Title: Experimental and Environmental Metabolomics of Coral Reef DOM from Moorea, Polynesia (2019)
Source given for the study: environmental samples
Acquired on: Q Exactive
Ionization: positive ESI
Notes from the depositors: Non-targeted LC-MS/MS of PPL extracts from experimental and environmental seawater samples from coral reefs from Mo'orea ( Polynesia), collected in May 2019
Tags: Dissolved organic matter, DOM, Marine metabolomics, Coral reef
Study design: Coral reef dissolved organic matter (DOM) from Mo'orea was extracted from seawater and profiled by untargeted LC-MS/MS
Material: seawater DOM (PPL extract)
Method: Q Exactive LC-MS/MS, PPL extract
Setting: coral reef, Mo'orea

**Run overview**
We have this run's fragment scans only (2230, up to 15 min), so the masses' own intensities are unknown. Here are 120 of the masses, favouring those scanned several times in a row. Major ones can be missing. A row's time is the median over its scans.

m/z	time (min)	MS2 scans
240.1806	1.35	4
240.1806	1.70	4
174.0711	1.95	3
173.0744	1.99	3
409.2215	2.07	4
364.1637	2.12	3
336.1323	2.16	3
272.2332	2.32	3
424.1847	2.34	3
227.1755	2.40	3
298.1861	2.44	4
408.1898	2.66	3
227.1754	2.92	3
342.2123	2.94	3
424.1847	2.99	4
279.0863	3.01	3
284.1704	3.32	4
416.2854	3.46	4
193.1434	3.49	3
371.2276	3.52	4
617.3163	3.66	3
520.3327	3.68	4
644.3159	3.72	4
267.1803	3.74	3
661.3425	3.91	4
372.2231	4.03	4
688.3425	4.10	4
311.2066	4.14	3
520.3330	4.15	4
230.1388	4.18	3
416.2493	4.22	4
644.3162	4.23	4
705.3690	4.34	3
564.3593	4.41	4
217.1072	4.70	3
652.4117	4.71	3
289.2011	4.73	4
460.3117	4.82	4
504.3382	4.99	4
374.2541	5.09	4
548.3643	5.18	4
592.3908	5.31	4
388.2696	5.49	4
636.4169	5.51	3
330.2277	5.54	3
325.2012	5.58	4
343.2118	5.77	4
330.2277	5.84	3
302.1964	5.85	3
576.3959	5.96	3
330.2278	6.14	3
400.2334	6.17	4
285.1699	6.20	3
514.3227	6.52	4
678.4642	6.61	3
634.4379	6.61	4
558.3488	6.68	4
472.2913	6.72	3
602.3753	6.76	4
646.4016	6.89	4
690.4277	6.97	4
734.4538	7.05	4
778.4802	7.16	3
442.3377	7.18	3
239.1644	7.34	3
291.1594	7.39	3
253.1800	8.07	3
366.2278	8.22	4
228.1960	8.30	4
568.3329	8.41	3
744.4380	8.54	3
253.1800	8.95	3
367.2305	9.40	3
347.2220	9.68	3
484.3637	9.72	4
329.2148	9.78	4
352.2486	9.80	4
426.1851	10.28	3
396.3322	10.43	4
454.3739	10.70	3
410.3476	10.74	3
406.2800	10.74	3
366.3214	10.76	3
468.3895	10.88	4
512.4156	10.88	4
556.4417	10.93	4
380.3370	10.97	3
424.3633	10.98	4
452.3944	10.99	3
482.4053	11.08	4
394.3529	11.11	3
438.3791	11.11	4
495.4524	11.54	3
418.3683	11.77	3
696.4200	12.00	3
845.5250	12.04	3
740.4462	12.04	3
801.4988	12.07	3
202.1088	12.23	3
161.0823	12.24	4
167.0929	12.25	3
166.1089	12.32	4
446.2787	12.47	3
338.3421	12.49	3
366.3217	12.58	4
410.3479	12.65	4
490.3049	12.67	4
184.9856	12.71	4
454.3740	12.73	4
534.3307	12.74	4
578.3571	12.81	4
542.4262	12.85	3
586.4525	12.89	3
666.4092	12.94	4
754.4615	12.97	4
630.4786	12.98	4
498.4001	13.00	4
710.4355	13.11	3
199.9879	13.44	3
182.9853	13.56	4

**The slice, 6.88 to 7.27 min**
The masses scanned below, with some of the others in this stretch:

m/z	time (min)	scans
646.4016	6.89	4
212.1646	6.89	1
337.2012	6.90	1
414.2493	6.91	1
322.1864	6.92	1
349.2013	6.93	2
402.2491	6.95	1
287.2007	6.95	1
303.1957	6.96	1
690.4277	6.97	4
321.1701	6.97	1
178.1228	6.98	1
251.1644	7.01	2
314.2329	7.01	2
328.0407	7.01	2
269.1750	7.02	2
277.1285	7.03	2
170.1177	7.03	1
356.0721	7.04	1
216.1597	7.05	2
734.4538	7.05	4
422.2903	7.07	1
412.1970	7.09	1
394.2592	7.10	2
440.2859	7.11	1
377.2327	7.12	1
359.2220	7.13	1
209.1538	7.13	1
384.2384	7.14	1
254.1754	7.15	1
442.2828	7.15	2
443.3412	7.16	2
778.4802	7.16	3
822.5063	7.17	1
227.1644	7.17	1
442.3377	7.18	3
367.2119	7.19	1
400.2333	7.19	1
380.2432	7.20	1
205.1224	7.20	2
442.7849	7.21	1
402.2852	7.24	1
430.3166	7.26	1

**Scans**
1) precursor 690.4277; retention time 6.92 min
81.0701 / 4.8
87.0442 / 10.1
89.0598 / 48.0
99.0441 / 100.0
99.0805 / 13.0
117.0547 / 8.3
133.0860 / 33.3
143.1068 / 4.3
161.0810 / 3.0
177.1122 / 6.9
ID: Ion C31H64NO15+, likely [M+NH4]+ of C31H60O15; structure open. (p = 0.99). Likely class: Organooxygen compounds.
Peak formulas, by exact mass: 81.0701: C6H9+; 87.0442: C4H7O2+; 89.0598: C4H9O2+; 99.0441: C5H7O2+; 99.0805: C6H11O+; 117.0547: C5H9O3+; 143.1068: C8H15O2+; 177.1122: C8H17O4+
Structure candidates for C31H60O15 [M+NH4]+, most likely first: C#CCOCCOCCOCCOCCOCCOCCOCCOCCOCCOCCOCCOCCOCCOCCO, p=0.19; C=CC(=O)OCCOCCOCCOCCOCCOCCOCCOCCOCCOCCOCCOCCOCCOCC, p=0.06; something else, p=0.75

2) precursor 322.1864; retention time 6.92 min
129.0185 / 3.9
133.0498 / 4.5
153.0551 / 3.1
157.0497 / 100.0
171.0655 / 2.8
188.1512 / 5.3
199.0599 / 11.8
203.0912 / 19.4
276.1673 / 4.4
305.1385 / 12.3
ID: Ion C14H28NO7+, likely [M+NH4]+ of C14H24O7; structure open. (p = 0.88).
Peak formulas, by exact mass: 133.0498: C5H9O4+ (C9H19NO3 lost); 157.0497: C7H9O4+; 203.0912: C9H15O5+ (C5H13NO2 lost)

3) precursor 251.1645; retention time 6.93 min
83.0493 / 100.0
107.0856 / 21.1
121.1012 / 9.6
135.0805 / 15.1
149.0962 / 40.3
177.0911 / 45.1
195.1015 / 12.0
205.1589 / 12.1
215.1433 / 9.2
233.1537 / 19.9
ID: Composition C15H23O3+; not identified further. (p = 1.00).
Peak formulas, by exact mass: 83.0493: C5H7O+ (C10H16O2 lost); 107.0856: C8H11+ (C7H12O3 lost); 121.1012: C9H13+ (C6H10O3 lost); 135.0805: C9H11O+ (C6H12O2 lost); 149.0962: C10H13O+ (C5H10O2 lost); 177.0911: C11H13O2+ (C4H10O lost); 195.1015: C11H15O3+ (C4H8 lost); 205.1589: C14H21O+ (CH2O2 lost); 215.1433: C15H19O+ (2 H2O lost); 233.1537: C15H21O2+ (H2O lost)

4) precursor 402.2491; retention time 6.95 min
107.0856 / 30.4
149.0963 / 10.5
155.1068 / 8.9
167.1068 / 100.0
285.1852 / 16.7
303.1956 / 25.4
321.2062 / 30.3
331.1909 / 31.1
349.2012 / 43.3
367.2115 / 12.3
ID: Ion C20H36NO7+, likely [M+NH4]+ of C20H32O7; structure open. (p = 0.91).
Peak formulas, by exact mass: 107.0856: C8H11+; 149.0963: C10H13O+; 155.1068: C9H15O2+; 167.1068: C10H15O2+; 285.1852: C19H25O2+; 303.1956: C19H27O3+; 321.2062: C19H29O4+; 331.1909: C20H27O4+; 349.2012: C20H29O5+ (2 H2O + NH3 lost); 367.2115: C20H31O6+ (H2O + NH3 lost)

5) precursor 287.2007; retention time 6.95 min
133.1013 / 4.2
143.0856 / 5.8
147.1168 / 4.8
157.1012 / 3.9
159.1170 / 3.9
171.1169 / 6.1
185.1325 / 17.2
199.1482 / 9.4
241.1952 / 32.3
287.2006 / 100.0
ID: Composition C19H27O2+; not identified further. (p = 1.00).
Peak formulas, by exact mass: 143.0856: C11H11+ (C8H16O2 lost); 147.1168: C11H15+ (C8H12O2 lost); 157.1012: C12H13+ (C7H14O2 lost); 159.1170: C12H15+ (C7H12O2 lost); 171.1169: C13H15+ (C6H12O2 lost); 185.1325: C14H17+ (C5H10O2 lost); 199.1482: C15H19+ (C4H8O2 lost); 241.1952: C18H25+ (CH2O2 lost); 287.2006: C19H27O2+ (precursor)

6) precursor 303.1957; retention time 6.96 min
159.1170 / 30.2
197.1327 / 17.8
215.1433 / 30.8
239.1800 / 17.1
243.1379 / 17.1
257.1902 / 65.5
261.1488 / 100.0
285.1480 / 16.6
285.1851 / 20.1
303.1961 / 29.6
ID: Composition C19H27O3+; not identified further. (p = 1.00).
Peak formulas, by exact mass: 159.1170: C12H15+ (C7H12O3 lost); 197.1327: C15H17+ (C4H10O3 lost); 215.1433: C15H19O+ (C4H8O2 lost); 239.1800: C18H23+ (CH2O2 + H2O lost); 243.1379: C16H19O2+ (C3H8O lost); 257.1902: C18H25O+ (CH2O2 lost); 261.1488: C16H21O3+ (C3H6 lost); 285.1851: C19H25O2+ (H2O lost); 303.1961: C19H27O3+ (precursor)

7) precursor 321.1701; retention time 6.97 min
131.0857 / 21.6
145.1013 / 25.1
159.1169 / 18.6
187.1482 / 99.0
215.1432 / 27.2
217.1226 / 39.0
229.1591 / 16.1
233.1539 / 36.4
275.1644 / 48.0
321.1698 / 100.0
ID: Best ion formula, uncertain: C18H25O5+. (p = 0.76).
Peak formulas, by exact mass: 131.0857: C10H11+ (C8H14O5 lost); 145.1013: C11H13+ (C7H12O5 lost); 159.1169: C12H15+ (C6H10O5 lost); 187.1482: C14H19+ (C4H6O5 lost); 215.1432: C15H19O+ (C3H6O4 lost); 217.1226: C14H17O2+ (C4H8O3 lost); 229.1591: C16H21O+ (C2H4O4 lost); 233.1539: C15H21O2+ (C3H4O3 lost); 275.1644: C17H23O3+ (CH2O2 lost); 321.1698: C18H25O5+ (precursor)

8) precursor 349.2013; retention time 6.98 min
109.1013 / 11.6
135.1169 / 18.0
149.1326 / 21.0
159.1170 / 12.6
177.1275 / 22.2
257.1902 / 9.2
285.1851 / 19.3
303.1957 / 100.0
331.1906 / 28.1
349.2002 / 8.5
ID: Composition C20H29O5+; not identified further. (p = 1.00).
Peak formulas, by exact mass: 109.1013: C8H13+; 135.1169: C10H15+; 149.1326: C11H17+; 159.1170: C12H15+ (C8H14O5 lost); 177.1275: C12H17O+ (C8H12O4 lost); 257.1902: C18H25O+ (C2H4O4 lost); 285.1851: C19H25O2+ (CH2O2 + H2O lost); 303.1957: C19H27O3+ (CH2O2 lost); 331.1906: C20H27O4+ (H2O lost); 349.2002: C20H29O5+ (precursor)

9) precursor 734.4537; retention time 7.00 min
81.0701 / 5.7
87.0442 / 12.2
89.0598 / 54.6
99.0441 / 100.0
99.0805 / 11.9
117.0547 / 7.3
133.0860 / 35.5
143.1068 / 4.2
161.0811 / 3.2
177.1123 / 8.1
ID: Ion C33H68NO16+, likely [M+NH4]+ of C33H64O16; structure open. (p = 0.97).
Peak formulas, by exact mass: 81.0701: C6H9+; 87.0442: C4H7O2+; 89.0598: C4H9O2+; 99.0441: C5H7O2+; 99.0805: C6H11O+; 117.0547: C5H9O3+; 143.1068: C8H15O2+; 177.1123: C8H17O4+

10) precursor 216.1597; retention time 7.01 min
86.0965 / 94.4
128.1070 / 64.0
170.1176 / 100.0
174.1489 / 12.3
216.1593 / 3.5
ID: C11H21NO3, seen as [M+H]+; assigned to Ethyl 3-(N-butylacetamido)propionate, CCCCN(CCC(=O)OCC)C(C)=O. (p = 0.96). Likely class: Carboxylic acids and derivatives.
Peak formulas, by exact mass: 86.0965: C5H12N+ (C6H10O3 lost); 128.1070: C7H14NO+ (piece *CN(CCCC)C(C)=O); 170.1176: C9H16NO2+ (C2H6O lost); 174.1489: C9H20NO2+ (C2H2O lost); 216.1593: C11H22NO3+ (precursor)
Structure candidates for C11H21NO3 [M+H]+, most likely first: Ethyl 3-(N-butylacetamido)propionate, CCCCN(CCC(=O)OCC)C(C)=O, p=0.96; something else, p=0.04

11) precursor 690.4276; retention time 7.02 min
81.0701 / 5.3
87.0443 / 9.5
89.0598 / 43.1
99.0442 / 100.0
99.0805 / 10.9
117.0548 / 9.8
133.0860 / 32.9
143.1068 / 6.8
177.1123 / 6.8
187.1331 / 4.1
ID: Ion C31H64NO15+, likely [M+NH4]+ of C31H60O15; structure open. (p = 0.99). Likely class: Organooxygen compounds.
Peak formulas, by exact mass: 81.0701: C6H9+; 87.0443: C4H7O2+; 89.0598: C4H9O2+; 99.0442: C5H7O2+; 99.0805: C6H11O+; 117.0548: C5H9O3+; 143.1068: C8H15O2+; 177.1123: C8H17O4+; 187.1331: C10H19O3+
Structure candidates for C31H60O15 [M+NH4]+, most likely first: C#CCOCCOCCOCCOCCOCCOCCOCCOCCOCCOCCOCCOCCOCCOCCO, p=0.19; C=CC(=O)OCCOCCOCCOCCOCCOCCOCCOCCOCCOCCOCCOCCOCCOCC, p=0.06; something else, p=0.75

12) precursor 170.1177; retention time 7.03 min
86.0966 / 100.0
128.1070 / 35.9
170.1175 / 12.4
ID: Composition C9H16NO2+; not identified further. Possibly formed in the source. (p = 0.99).
Peak formulas, by exact mass: 86.0966: C5H12N+ (C4H4O2 lost); 128.1070: C7H14NO+ (C2H2O lost); 170.1175: C9H16NO2+ (precursor)

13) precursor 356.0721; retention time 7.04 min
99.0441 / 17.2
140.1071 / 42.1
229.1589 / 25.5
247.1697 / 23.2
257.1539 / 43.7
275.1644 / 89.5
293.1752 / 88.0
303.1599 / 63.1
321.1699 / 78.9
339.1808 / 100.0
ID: By mass alone: 140.1071 C8H14NO+, 99.0441 C5H7O2+. Formula: undetermined. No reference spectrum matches.

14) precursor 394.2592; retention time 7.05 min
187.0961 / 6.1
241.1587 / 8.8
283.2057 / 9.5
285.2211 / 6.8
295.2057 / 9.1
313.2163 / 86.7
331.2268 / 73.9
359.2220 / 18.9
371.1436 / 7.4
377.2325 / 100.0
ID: Ion C22H36NO5+, likely [M+NH4]+ of C22H32O5; structure open. (p = 0.99).
Peak formulas, by exact mass: 187.0961: C9H15O4+; 283.2057: C20H27O+; 285.2211: C20H29O+ (C2H7NO4 lost); 295.2057: C21H27O+; 313.2163: C21H29O2+; 331.2268: C21H31O3+ (CH5NO2 lost); 359.2220: C22H31O4+ (H2O + NH3 lost); 377.2325: C22H33O5+ (NH3 lost)
Structure candidates for C22H32O5 [M+NH4]+, most likely first: C=CC1(C)CC(O)C2(C)C(C)CCC3(CC(=CO)C(=O)C32)C(C)C1OC=O, p=0.15; CC1CC2(C)C(=CC1=O)CCC1C2C(O)CC2(C)C1CCC2(O)C(=O)CO, p=0.06; CC1CC2C3CCC4CC(=O)CCC4(C)C3C(=O)CC2(C)C1(O)C(=O)CO, p=0.04; CC1CC2C3C4CC4C4(O)CC(=O)CCC4(C)C3CCC2(C)C1(O)C(=O)O, p=0.03; something else, p=0.72

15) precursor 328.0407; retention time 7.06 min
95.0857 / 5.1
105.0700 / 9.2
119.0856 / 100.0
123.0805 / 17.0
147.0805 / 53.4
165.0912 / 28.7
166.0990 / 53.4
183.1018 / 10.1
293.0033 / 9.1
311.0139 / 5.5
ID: By mass alone: 123.0805 C8H11O+, 119.0856 C9H11+, 105.0700 C8H9+, 95.0857 C7H11+. Formula candidates: C14H15ClNO4S+ 0.37. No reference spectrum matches.

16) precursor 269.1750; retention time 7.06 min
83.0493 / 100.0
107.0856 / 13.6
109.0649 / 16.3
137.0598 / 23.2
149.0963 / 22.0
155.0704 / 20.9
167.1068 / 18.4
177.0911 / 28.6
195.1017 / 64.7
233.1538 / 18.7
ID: Composition C15H25O4+; not identified further. (p = 1.00).
Peak formulas, by exact mass: 83.0493: C5H7O+ (C10H18O3 lost); 107.0856: C8H11+ (C7H14O4 lost); 109.0649: C7H9O+ (C8H16O3 lost); 137.0598: C8H9O2+ (C7H16O2 lost); 149.0963: C10H13O+ (C5H12O3 lost); 155.0704: C8H11O3+ (C7H14O lost); 167.1068: C10H15O2+ (C5H10O2 lost); 195.1017: C11H15O3+ (C4H10O lost); 233.1538: C15H21O2+ (2 H2O lost)

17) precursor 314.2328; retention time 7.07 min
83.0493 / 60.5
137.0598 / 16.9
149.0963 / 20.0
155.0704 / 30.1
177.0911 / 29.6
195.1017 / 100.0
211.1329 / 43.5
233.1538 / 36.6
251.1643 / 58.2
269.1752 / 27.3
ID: Ion C17H32NO4+, likely [M+NH4]+ of C17H28O4; structure open. (p = 0.80).
Peak formulas, by exact mass: 83.0493: C5H7O+; 137.0598: C8H9O2+; 149.0963: C10H13O+; 155.0704: C8H11O3+ (C9H21NO lost); 211.1329: C12H19O3+ (C5H13NO lost); 233.1538: C15H21O2+; 251.1643: C15H23O3+; 269.1752: C15H25O4+ (C2H7N lost)

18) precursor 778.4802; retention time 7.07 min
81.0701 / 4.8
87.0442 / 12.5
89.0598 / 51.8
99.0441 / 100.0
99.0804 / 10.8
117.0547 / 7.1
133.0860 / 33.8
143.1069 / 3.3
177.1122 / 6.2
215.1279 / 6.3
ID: Ion C35H72NO17+, likely [M+NH4]+ of C35H68O17; structure open. (p = 0.99).
Peak formulas, by exact mass: 81.0701: C6H9+; 87.0442: C4H7O2+; 89.0598: C4H9O2+; 99.0441: C5H7O2+; 99.0804: C6H11O+; 117.0547: C5H9O3+; 177.1122: C8H17O4+; 215.1279: C11H19O4+
Structure candidates for C35H68O17 [M+NH4]+, most likely first: C#CCOCCOCCOCCOCCOCCOCCOCCOCCOCCOCCOCCOCCOCCOCCOCCOCCO, p=0.16; something else, p=0.84

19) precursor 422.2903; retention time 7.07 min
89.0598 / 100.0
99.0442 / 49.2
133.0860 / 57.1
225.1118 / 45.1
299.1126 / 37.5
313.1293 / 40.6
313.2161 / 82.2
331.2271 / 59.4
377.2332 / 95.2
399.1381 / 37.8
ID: Composition C24H40NO5+; not identified further. (p = 0.90).
Peak formulas, by exact mass: 99.0442: C5H7O2+; 225.1118: C12H17O4+ (C12H23NO lost); 313.2161: C21H29O2+; 331.2271: C21H31O3+ (C3H9NO2 lost); 377.2332: C22H33O5+ (C2H7N lost)

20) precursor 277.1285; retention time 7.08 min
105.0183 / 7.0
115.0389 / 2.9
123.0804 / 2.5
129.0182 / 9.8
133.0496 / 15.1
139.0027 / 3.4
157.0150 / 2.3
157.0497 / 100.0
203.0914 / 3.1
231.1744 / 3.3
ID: Putatively Triethyl citrate (C12H20O7, [M+H]+): CCOC(=O)CC(O)(CC(=O)OCC)C(=O)OCC.
Peak formulas, by exact mass: 105.0183: C3H5O4+ (C9H16O3 lost); 115.0389: C5H7O3+ (C7H14O4 lost); 129.0182: C5H5O4+ (C7H16O3 lost); 133.0496: C5H9O4+ (C7H12O3 lost); 157.0497: C7H9O4+ (C5H12O3 lost); 203.0914: C9H15O5+ (C3H6O2 lost)

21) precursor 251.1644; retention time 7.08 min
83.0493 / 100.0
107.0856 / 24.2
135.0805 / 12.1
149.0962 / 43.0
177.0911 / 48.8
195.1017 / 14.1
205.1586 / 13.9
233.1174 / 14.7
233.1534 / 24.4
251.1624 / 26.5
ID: Composition C15H23O3+; not identified further. (p = 1.00).
Peak formulas, by exact mass: 83.0493: C5H7O+ (C10H16O2 lost); 107.0856: C8H11+ (C7H12O3 lost); 135.0805: C9H11O+ (C6H12O2 lost); 149.0962: C10H13O+ (C5H10O2 lost); 177.0911: C11H13O2+ (C4H10O lost); 195.1017: C11H15O3+ (C4H8 lost); 205.1586: C14H21O+ (CH2O2 lost); 233.1534: C15H21O2+ (H2O lost); 251.1624: C15H23O3+ (precursor)

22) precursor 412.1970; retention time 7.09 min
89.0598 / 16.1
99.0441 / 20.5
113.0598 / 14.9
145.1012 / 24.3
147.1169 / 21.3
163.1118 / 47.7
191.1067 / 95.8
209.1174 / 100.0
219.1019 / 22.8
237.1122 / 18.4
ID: Best ion formula, uncertain: C20H30NO8+. (p = 0.59).
Peak formulas, by exact mass: 89.0598: C4H9O2+; 99.0441: C5H7O2+; 113.0598: C6H9O2+; 145.1012: C11H13+; 147.1169: C11H15+; 163.1118: C11H15O+; 191.1067: C12H15O2+; 209.1174: C12H17O3+; 219.1019: C13H15O3+ (C7H15NO5 lost); 237.1122: C13H17O4+ (C7H13NO4 lost)

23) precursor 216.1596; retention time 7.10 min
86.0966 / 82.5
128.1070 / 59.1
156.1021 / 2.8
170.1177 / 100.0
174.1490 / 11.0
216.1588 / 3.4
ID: C11H21NO3, seen as [M+H]+; assigned to Ethyl 3-(N-butylacetamido)propionate, CCCCN(CCC(=O)OCC)C(C)=O. (p = 0.96). Likely class: Carboxylic acids and derivatives.
Peak formulas, by exact mass: 86.0966: C5H12N+ (C6H10O3 lost); 128.1070: C7H14NO+ (piece *CN(CCCC)C(C)=O); 170.1177: C9H16NO2+ (C2H6O lost); 174.1490: C9H20NO2+ (C2H2O lost); 216.1588: C11H22NO3+ (precursor)
Structure candidates for C11H21NO3 [M+H]+, most likely first: Ethyl 3-(N-butylacetamido)propionate, CCCCN(CCC(=O)OCC)C(C)=O, p=0.96; something else, p=0.04

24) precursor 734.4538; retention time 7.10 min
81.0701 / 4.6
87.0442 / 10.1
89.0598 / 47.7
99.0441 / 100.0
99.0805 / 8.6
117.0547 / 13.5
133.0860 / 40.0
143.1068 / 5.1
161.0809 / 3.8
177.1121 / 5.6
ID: Ion C33H68NO16+, likely [M+NH4]+ of C33H64O16; structure open. (p = 0.97).
Peak formulas, by exact mass: 81.0701: C6H9+; 87.0442: C4H7O2+; 89.0598: C4H9O2+; 99.0441: C5H7O2+; 99.0805: C6H11O+; 117.0547: C5H9O3+; 143.1068: C8H15O2+; 177.1121: C8H17O4+

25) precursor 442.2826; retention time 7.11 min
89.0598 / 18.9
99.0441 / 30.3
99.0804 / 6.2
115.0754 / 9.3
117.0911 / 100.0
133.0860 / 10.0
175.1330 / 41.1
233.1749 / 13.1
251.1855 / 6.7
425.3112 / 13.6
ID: By mass alone: 117.0911 C6H13O2+, 115.0754 C6H11O2+, 99.0804 C6H11O+, 99.0441 C5H7O2+, 89.0598 C4H9O2+. Commonly read as 89.0598 (polyethylene glycol unit), though other structures fit. Formula: undetermined. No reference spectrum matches.

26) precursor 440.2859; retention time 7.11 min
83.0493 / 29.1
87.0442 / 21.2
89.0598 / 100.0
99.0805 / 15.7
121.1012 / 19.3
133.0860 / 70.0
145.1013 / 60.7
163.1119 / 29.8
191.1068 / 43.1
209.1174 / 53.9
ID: Best ion formula, uncertain: C20H42NO9+. Another ion of the same compound would help confirm this. (p = 0.71).
Peak formulas, by exact mass: 83.0493: C5H7O+; 87.0442: C4H7O2+; 89.0598: C4H9O2+; 99.0805: C6H11O+; 121.1012: C9H13+; 145.1013: C11H13+; 163.1119: C11H15O+; 191.1068: C12H15O2+; 209.1174: C12H17O3+

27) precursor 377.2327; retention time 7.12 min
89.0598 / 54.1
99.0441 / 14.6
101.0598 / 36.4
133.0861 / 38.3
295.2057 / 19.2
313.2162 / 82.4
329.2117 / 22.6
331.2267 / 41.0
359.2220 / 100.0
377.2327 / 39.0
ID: Appears at about the same time as scan 14, and the two masses fit one molecule, C22H32O5, as [M+NH4]+ there and [M+H]+ here. The ion is then C22H33O5+.
Peak formulas, by exact mass: 99.0441: C5H7O2+; 101.0598: C5H9O2+; 295.2057: C21H27O+; 313.2162: C21H29O2+ (CH2O2 + H2O lost); 329.2117: C21H29O3+ (CH4O2 lost); 331.2267: C21H31O3+ (CH2O2 lost); 359.2220: C22H31O4+ (H2O lost); 377.2327: C22H33O5+ (precursor)

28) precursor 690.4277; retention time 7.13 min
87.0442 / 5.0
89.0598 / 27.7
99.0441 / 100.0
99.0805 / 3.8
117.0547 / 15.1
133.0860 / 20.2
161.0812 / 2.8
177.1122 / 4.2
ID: Ion C31H64NO15+, likely [M+NH4]+ of C31H60O15; structure open. (p = 0.99).
Peak formulas, by exact mass: 87.0442: C4H7O2+; 89.0598: C4H9O2+; 99.0441: C5H7O2+; 117.0547: C5H9O3+; 177.1122: C8H17O4+
Structure candidates for C31H60O15 [M+NH4]+, most likely first: C#CCOCCOCCOCCOCCOCCOCCOCCOCCOCCOCCOCCOCCOCCOCCO, p=0.19; C=CC(=O)OCCOCCOCCOCCOCCOCCOCCOCCOCCOCCOCCOCCOCCOCC, p=0.06; something else, p=0.75

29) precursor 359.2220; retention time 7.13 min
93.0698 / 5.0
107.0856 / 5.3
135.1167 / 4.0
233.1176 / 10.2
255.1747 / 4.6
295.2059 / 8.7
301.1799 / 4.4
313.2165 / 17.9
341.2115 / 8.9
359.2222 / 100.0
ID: Comes out with scan 14, and the two masses fit one molecule, C22H32O5, as [M+NH4]+ there and [M+H-H2O]+ here. That would make the ion C22H31O4+.
Peak formulas, by exact mass: 93.0698: C7H9+; 107.0856: C8H11+; 135.1167: C10H15+; 233.1176: C14H17O3+ (C8H14O lost); 255.1747: C18H23O+ (C4H8O3 lost); 295.2059: C21H27O+ (CH2O2 + H2O lost); 301.1799: C19H25O3+ (C3H6O lost); 313.2165: C21H29O2+ (CH2O2 lost); 341.2115: C22H29O3+ (H2O lost); 359.2222: C22H31O4+ (precursor)

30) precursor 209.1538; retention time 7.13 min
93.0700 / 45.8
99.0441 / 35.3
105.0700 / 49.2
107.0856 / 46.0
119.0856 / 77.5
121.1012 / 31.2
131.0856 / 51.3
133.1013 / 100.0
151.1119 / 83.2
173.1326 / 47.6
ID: Composition C13H21O2+; not identified further. (p = 1.00).
Peak formulas, by exact mass: 93.0700: C7H9+ (C6H12O2 lost); 99.0441: C5H7O2+ (C8H14 lost); 105.0700: C8H9+ (C5H12O2 lost); 107.0856: C8H11+ (C5H10O2 lost); 119.0856: C9H11+ (C4H10O2 lost); 121.1012: C9H13+ (C4H8O2 lost); 131.0856: C10H11+; 151.1119: C10H15O+ (C3H6O lost); 173.1326: C13H17+ (2 H2O lost)

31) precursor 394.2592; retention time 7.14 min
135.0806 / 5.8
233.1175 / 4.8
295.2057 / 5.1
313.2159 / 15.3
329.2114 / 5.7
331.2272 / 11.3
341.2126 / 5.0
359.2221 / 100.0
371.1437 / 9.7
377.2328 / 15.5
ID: Ion C22H36NO5+, likely [M+NH4]+ of C22H32O5; structure open. (p = 0.98).
Peak formulas, by exact mass: 135.0806: C9H11O+; 233.1175: C14H17O3+ (C8H19NO2 lost); 295.2057: C21H27O+; 313.2159: C21H29O2+; 329.2114: C21H29O3+; 331.2272: C21H31O3+ (CH5NO2 lost); 359.2221: C22H31O4+ (H2O + NH3 lost); 377.2328: C22H33O5+ (NH3 lost)
Structure candidates for C22H32O5 [M+NH4]+, most likely first: CC(C)C1=CC2CC3(C4OCCO4)C4CCC(C)C4CC2(CO)C13C(=O)O, p=0.15; something else, p=0.85

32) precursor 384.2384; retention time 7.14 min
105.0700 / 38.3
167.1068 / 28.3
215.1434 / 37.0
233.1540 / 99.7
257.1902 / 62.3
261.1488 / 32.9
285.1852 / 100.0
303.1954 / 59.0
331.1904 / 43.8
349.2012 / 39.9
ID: Ion C20H34NO6+, likely [M+NH4]+ of C20H30O6; structure open. (p = 0.72).
Peak formulas, by exact mass: 105.0700: C8H9+; 167.1068: C10H15O2+; 233.1540: C15H21O2+ (C5H13NO4 lost); 257.1902: C18H25O+; 285.1852: C19H25O2+; 303.1954: C19H27O3+; 331.1904: C20H27O4+ (2 H2O + NH3 lost); 349.2012: C20H29O5+ (H2O + NH3 lost)

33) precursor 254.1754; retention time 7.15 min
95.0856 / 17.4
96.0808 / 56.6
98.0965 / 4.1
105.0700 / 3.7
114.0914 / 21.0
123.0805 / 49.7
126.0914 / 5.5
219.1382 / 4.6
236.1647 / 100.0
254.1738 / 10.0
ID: Composition C14H24NO3+; not identified further. (p = 1.00).
Peak formulas, by exact mass: 95.0856: C7H11+ (C7H13NO3 lost); 96.0808: C6H10N+ (C8H14O3 lost); 98.0965: C6H12N+ (C8H12O3 lost); 114.0914: C6H12NO+ (C8H12O2 lost); 123.0805: C8H11O+ (C6H13NO2 lost); 126.0914: C7H12NO+ (C7H12O2 lost); 219.1382: C14H19O2+ (H2O + NH3 lost); 236.1647: C14H22NO2+ (H2O lost); 254.1738: C14H24NO3+ (precursor)

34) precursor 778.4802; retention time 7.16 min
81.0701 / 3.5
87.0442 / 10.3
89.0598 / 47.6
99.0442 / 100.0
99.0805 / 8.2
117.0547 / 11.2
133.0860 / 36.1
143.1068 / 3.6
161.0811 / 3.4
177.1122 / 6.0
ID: Ion C35H72NO17+, likely [M+NH4]+ of C35H68O17; structure open. (p = 0.99).
Peak formulas, by exact mass: 87.0442: C4H7O2+; 89.0598: C4H9O2+; 99.0442: C5H7O2+; 99.0805: C6H11O+; 117.0547: C5H9O3+; 177.1122: C8H17O4+
Structure candidates for C35H68O17 [M+NH4]+, most likely first: C#CCOCCOCCOCCOCCOCCOCCOCCOCCOCCOCCOCCOCCOCCOCCOCCOCCO, p=0.16; something else, p=0.84

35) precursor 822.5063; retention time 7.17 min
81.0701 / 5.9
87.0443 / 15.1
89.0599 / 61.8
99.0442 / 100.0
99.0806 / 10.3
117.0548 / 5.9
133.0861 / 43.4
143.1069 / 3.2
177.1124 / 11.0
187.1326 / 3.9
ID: Ion C37H76NO18+, likely [M+NH4]+ of C37H72O18; structure open. (p = 0.90).
Peak formulas, by exact mass: 81.0701: C6H9+; 87.0443: C4H7O2+; 89.0599: C4H9O2+; 99.0442: C5H7O2+; 99.0806: C6H11O+; 117.0548: C5H9O3+; 177.1124: C8H17O4+

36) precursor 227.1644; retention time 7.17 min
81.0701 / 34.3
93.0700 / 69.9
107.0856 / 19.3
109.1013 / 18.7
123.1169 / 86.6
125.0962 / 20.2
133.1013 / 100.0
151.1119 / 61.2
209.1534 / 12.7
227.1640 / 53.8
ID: Ion C13H23O3+, likely [M+H]+ of C13H22O3; structure open. (p = 0.85).
Peak formulas, by exact mass: 81.0701: C6H9+ (C7H14O3 lost); 93.0700: C7H9+ (C6H14O3 lost); 107.0856: C8H11+ (C5H12O3 lost); 109.1013: C8H13+ (C5H10O3 lost); 123.1169: C9H15+ (C4H8O3 lost); 125.0962: C8H13O+ (C5H10O2 lost); 151.1119: C10H15O+ (C3H8O2 lost); 209.1534: C13H21O2+ (H2O lost); 227.1640: C13H23O3+ (precursor)

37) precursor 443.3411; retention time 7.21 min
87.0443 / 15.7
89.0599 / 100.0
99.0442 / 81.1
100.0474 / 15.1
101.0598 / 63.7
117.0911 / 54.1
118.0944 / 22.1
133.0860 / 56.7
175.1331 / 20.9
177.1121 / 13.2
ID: Tentatively PPG (7), CC(O)COC(C)COC(C)COC(C)COC(C)COC(C)COC(C)CO or a related isomer (C21H44O8, [M+NH4]+). What was isolated is the M+1 isotope of that ion. (p = 0.53)

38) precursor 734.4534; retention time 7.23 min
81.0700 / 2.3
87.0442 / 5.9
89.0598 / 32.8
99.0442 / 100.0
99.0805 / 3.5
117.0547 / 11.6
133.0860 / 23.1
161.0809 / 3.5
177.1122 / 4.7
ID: Ion C33H68NO16+, likely [M+NH4]+ of C33H64O16; structure open. (p = 0.96).
Peak formulas, by exact mass: 87.0442: C4H7O2+; 89.0598: C4H9O2+; 99.0442: C5H7O2+; 117.0547: C5H9O3+; 177.1122: C8H17O4+

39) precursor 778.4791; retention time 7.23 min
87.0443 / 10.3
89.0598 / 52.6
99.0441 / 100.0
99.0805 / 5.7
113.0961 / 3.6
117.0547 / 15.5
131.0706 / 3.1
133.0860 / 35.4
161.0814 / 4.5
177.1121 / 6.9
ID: Ion C35H72NO17+, likely [M+NH4]+ of C35H68O17; structure open. (p = 0.99).
Peak formulas, by exact mass: 87.0443: C4H7O2+; 89.0598: C4H9O2+; 99.0441: C5H7O2+; 99.0805: C6H11O+; 117.0547: C5H9O3+; 161.0814: C7H13O4+; 177.1121: C8H17O4+
Structure candidates for C35H68O17 [M+NH4]+, most likely first: C#CCOCCOCCOCCOCCOCCOCCOCCOCCOCCOCCOCCOCCOCCOCCOCCOCCO, p=0.16; something else, p=0.84

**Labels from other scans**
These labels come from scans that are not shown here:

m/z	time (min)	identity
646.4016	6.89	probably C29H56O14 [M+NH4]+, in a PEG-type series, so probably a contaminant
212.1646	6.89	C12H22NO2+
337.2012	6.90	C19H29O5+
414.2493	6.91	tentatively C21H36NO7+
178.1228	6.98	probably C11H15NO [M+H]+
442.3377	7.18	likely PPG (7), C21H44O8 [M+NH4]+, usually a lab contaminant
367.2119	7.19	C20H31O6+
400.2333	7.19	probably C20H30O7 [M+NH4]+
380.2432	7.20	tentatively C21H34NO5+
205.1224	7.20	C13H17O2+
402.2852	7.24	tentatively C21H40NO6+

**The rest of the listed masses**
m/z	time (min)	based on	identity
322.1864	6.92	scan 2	probably C14H24O7 [M+NH4]+
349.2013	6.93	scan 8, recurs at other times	C20H29O5+ (perhaps background, or a peak's tail)
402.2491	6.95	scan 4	probably C20H32O7 [M+NH4]+
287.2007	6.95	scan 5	C19H27O2+
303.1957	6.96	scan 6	C19H27O3+
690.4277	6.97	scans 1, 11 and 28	probably C31H60O15 [M+NH4]+, in a PEG-type series, so probably a contaminant
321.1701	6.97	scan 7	tentatively C18H25O5+
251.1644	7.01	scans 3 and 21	C15H23O3+
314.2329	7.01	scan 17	probably C17H28O4 [M+NH4]+
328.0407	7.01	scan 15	unknown
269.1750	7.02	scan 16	C15H25O4+
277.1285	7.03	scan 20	putatively Triethyl citrate, C12H20O7 [M+H]+, usually a lab contaminant
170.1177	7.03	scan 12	C9H16NO2+
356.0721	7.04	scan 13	unknown
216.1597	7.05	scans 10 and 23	Ethyl 3-(N-butylacetamido)propionate, C11H21NO3 [M+H]+
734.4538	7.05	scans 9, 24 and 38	probably C33H64O16 [M+NH4]+, in a PEG-type series, so probably a contaminant
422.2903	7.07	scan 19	C24H40NO5+
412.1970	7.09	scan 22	tentatively C20H30NO8+
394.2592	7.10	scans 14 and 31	probably C22H32O5 [M+NH4]+
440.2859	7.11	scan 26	tentatively C20H42NO9+
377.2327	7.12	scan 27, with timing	probably [M+H]+ of the molecule that gives 394.2592 (C22H32O5)
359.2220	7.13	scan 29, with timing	probably [M+H-H2O]+ of the molecule that gives 394.2592 (C22H32O5)
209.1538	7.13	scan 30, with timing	probably [M+H-H2O]+ of the molecule that gives 227.1644 (C13H22O3)
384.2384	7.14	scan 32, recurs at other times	probably C20H30O6 [M+NH4]+ (perhaps background, or a peak's tail)
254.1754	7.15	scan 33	C14H24NO3+
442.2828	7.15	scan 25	unknown
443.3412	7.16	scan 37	perhaps an isotope peak of C21H48NO8+
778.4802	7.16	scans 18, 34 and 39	probably C35H68O17 [M+NH4]+, in a PEG-type series, so probably a contaminant
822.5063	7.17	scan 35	probably C37H72O18 [M+NH4]+, in a PEG-type series, so probably a contaminant
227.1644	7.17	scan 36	probably C13H22O3 [M+H]+
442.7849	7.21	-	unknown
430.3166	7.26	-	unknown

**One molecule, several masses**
- At 7.10 min, 3 masses probably come from one molecule, C22H32O5: 394.2592 [M+NH4]+, 377.2327 [M+H]+ and 359.2220 [M+H-H2O]+.
- At 7.17 min, 2 masses probably come from one molecule, C13H22O3: 227.1644 [M+H]+ and 209.1538 [M+H-H2O]+.